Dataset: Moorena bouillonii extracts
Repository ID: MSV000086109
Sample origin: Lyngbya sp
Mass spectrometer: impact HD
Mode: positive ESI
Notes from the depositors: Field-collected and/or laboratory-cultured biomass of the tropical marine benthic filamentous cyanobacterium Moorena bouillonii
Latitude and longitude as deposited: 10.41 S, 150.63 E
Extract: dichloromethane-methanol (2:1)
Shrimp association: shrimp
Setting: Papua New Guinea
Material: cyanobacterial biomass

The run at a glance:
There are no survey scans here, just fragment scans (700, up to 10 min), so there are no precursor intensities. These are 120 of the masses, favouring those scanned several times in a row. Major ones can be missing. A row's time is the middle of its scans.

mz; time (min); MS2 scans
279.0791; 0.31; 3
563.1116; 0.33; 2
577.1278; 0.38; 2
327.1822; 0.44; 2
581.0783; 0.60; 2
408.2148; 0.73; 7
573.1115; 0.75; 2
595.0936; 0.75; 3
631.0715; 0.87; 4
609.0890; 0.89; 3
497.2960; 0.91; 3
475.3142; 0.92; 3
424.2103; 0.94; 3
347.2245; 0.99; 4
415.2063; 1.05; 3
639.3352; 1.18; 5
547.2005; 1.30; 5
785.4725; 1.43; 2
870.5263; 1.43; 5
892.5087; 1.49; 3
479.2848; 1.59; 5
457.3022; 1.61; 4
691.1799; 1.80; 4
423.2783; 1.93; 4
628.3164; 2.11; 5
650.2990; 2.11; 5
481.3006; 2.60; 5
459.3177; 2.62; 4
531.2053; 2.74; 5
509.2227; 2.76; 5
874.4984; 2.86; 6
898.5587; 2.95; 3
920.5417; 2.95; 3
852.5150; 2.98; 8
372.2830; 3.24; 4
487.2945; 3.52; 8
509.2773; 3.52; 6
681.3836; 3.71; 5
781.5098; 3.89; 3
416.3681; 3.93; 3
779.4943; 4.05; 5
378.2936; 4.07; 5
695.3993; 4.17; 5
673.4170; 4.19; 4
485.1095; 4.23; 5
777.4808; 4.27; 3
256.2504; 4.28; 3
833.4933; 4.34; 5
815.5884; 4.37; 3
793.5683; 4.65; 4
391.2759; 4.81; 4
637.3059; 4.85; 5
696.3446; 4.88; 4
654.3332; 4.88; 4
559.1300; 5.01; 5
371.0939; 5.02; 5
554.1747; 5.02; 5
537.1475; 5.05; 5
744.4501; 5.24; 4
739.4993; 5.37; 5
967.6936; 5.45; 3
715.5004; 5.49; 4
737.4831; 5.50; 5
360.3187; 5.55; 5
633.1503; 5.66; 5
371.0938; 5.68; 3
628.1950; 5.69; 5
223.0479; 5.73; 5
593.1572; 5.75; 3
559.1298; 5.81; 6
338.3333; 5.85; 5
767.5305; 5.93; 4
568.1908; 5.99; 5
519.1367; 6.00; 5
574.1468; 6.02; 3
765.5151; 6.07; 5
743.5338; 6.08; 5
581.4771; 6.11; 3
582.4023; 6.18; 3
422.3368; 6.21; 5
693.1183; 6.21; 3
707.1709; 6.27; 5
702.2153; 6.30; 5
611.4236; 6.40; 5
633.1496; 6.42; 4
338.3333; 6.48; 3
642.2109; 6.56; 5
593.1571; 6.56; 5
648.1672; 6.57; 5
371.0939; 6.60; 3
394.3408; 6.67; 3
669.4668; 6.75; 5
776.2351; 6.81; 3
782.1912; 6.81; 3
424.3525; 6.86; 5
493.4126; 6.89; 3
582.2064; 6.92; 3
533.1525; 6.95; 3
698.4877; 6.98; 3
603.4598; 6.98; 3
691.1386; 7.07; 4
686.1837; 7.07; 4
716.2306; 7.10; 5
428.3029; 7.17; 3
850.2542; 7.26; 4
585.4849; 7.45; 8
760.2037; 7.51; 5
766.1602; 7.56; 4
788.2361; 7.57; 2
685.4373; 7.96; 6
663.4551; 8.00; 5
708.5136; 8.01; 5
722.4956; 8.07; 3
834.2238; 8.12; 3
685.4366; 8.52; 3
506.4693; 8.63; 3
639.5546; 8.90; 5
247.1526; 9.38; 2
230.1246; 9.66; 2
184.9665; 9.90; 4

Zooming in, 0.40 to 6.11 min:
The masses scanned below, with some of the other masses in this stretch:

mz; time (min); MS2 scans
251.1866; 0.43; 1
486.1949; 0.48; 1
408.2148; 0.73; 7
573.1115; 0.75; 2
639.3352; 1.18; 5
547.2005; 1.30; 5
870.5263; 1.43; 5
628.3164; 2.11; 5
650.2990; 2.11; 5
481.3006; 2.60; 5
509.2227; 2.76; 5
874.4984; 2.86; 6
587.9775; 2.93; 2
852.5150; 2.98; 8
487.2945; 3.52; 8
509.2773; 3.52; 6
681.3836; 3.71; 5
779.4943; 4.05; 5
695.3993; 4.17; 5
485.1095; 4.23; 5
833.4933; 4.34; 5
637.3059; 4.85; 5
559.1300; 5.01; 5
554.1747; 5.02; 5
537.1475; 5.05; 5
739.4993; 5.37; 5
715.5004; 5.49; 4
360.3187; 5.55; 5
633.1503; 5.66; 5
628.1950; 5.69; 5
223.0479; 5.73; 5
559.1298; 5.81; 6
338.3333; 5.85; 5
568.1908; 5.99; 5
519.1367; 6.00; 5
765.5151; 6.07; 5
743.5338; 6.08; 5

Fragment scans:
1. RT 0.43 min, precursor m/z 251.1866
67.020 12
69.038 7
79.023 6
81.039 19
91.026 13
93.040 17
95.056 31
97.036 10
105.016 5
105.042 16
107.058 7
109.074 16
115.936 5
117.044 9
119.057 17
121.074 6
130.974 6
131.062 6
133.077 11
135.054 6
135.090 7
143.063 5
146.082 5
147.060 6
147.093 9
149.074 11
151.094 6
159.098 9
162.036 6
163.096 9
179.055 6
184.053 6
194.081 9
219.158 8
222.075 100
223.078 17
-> Formula: undetermined. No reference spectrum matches.

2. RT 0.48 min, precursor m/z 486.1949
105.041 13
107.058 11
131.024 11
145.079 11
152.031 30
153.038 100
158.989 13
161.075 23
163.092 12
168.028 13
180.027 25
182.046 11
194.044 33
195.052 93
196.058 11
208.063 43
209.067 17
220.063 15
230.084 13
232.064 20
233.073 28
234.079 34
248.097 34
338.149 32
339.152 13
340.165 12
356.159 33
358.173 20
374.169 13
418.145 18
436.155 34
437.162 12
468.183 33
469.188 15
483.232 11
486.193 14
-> Losses from the precursor: H2O to 468.183. Formula: undetermined. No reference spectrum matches.

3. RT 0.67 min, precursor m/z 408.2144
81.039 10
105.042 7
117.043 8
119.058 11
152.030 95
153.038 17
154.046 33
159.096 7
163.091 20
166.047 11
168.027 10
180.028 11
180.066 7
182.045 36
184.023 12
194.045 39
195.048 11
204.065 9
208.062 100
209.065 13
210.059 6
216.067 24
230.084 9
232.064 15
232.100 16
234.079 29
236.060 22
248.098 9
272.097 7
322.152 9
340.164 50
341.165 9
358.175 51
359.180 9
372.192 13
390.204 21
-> Losses from the precursor: H2O to 390.204, 2 H2O to 372.192. Formula: undetermined. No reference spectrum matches.

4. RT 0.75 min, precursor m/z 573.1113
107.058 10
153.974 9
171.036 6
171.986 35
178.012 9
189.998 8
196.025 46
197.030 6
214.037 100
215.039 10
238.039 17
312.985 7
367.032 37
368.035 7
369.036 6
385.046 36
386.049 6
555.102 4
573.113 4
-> Formula only (level 4): C22H17FN8O10, [M+H]+.
Peaks: 189.998 = C5H4NO7+; 238.039 = C10H7FN2O4+•; 555.102 = C22H16FN8O9+; 573.113 = C22H18FN8O10+ precursor

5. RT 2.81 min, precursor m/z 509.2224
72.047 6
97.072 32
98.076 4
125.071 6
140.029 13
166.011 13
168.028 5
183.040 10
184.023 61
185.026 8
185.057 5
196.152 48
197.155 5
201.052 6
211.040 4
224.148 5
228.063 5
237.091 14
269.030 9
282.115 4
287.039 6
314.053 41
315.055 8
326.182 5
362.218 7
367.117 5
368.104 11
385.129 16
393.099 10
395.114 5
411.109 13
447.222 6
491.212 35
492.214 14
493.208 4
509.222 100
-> Losses from the precursor: H2O to 491.212. Small ions: 125.071 C6H9N2O+. Formula: undetermined. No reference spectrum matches.

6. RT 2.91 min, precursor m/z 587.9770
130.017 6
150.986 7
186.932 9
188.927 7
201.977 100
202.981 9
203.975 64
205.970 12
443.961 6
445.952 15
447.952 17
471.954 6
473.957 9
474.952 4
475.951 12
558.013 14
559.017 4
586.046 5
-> Reads as inorganic or metal-containing ion.

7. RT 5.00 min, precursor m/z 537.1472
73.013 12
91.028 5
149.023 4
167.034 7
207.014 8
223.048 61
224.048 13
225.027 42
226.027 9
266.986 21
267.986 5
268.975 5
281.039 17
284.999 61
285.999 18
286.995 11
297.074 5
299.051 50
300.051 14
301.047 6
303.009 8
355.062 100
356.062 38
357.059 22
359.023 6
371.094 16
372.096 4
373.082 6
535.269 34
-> Tentative composition C26H26ClN6O3S+. This ion alone may not settle the call.
Peaks: 284.999 = C13H6ClN4S+; 299.051 = C14H16ClO3S+; 357.059 = C22H13O3S+

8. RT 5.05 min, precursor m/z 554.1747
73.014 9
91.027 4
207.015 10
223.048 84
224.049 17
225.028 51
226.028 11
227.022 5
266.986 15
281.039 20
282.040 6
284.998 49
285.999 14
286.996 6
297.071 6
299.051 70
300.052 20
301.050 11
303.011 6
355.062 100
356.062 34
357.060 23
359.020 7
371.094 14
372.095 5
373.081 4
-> Tentative composition C26H29ClN7O3S+. This ion alone may not settle the call.
Peaks: 227.022 = C9H8ClN2O3+; 297.071 = C15H18ClO2S+

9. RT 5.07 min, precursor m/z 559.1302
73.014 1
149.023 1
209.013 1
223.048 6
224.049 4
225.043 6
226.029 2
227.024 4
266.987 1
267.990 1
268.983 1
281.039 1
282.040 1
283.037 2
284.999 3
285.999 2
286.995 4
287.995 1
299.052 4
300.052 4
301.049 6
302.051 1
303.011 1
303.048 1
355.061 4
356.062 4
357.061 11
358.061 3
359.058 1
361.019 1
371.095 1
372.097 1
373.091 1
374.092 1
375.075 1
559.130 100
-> Tentative composition C26H25ClN6NaO3S+. This scan alone may not settle the call.
Chance of each structure for C26H25ClN6O3S [M+Na]+: N#CCCN(C1CCCC1)S(=O)(=O)c1ccc(Nc2ncc3c(n2)-c2ccc(Cl)cc2NC(=O)C3)cc1 (8%); [C-]#[N+]CCN(C1CCCC1)S(=O)(=O)c1ccc(Nc2ncc3c(n2)-c2ccc(Cl)cc2NC(=O)C3)cc1 (3%); not listed (89%)
Peaks: 223.048 = C11H8N2NaO2+; 284.999 = C13H6ClN4S+; 285.999 = C11H6ClN3NaO3+; 299.052 = C20H11OS+; 356.062 = C18H15ClN3OS+; 358.061 = C20H14ClNNaO2+; 361.019 = C20H10ClN2OS+; 559.130 = C26H25ClN6NaO3S+ precursor

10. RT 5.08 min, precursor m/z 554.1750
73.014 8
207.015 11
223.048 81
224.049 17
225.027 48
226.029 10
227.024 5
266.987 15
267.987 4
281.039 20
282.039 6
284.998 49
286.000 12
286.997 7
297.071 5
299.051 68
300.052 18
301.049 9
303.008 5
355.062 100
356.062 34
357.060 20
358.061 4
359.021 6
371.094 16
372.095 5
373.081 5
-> Tentative composition C26H29ClN7O3S+. This ion alone may not settle the call.
Peaks: 297.071 = C15H18ClO2S+; 299.051 = C14H16ClO3S+; 301.049 = C14H10ClN4O2+

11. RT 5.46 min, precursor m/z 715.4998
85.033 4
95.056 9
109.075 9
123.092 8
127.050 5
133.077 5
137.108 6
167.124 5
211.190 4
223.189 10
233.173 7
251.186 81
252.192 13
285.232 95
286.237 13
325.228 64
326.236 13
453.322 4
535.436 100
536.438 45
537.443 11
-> Losses from the precursor: C6H12O6 to 535.436. Small ions: 137.108 C8H13N2+, 127.050 C5H7N2O2+, 123.092 C7H11N2+. Formula: undetermined. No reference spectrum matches.

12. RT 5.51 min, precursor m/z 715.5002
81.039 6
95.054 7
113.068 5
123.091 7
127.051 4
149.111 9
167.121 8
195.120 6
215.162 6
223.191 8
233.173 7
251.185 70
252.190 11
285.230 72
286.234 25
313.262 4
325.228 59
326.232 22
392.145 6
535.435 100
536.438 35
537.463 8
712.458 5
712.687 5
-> Losses from the precursor: C6H12O6 to 535.435. Small ions: 123.091 C7H11N2+. Formula: undetermined. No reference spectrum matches.

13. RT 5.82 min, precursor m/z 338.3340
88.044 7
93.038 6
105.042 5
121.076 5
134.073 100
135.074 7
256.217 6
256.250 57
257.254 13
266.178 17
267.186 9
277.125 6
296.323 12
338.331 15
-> Losses from the precursor: C2H2O to 296.323. Small ions: 121.076 C7H9N2+. Formula: undetermined. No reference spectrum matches.

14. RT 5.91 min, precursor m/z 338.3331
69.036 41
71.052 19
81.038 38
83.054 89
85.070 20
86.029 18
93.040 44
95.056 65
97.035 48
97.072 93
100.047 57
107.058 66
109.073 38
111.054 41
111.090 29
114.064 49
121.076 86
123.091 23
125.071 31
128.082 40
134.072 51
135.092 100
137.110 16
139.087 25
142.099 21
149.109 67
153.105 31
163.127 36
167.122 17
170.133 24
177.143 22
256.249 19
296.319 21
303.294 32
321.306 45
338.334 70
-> Losses from the precursor: NH3 to 321.306. Small ions: 128.082 C5H10N3O+, 125.071 C6H9N2O+, 123.091 C7H11N2+, 121.076 C7H9N2+. Formula: undetermined. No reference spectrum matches.

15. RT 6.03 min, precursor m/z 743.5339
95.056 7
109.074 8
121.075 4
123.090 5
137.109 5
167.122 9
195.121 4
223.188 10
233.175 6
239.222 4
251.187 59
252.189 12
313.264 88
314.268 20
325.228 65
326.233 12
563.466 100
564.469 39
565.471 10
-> Candidate ion formulas, none certain: C40H76N2O8P+, score 0.46. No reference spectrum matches.

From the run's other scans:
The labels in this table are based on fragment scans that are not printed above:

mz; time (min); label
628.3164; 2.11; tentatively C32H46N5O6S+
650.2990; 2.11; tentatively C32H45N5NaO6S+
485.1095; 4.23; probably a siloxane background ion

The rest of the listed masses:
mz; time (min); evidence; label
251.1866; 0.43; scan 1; not assigned
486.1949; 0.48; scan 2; not assigned
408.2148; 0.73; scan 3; not assigned
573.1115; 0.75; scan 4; probably C22H17FN8O10 [M+H]+
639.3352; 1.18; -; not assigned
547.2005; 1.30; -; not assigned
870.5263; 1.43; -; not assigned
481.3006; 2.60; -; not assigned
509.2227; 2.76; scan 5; not assigned
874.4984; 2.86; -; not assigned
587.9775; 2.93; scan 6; probably an inorganic or metal-containing ion
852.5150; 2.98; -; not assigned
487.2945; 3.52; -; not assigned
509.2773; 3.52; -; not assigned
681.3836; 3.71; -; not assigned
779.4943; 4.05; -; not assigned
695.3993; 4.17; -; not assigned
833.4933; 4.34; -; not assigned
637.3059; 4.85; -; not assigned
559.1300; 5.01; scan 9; tentatively C26H25ClN6NaO3S+
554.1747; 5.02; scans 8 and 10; tentatively C26H29ClN7O3S+
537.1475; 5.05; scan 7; tentatively C26H26ClN6O3S+
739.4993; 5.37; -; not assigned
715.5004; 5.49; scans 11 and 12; not assigned
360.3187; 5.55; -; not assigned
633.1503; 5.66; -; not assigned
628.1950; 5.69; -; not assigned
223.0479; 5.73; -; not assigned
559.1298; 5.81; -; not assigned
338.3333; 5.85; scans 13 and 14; not assigned
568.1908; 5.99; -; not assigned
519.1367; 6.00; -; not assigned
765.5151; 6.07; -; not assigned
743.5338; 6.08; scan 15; not assigned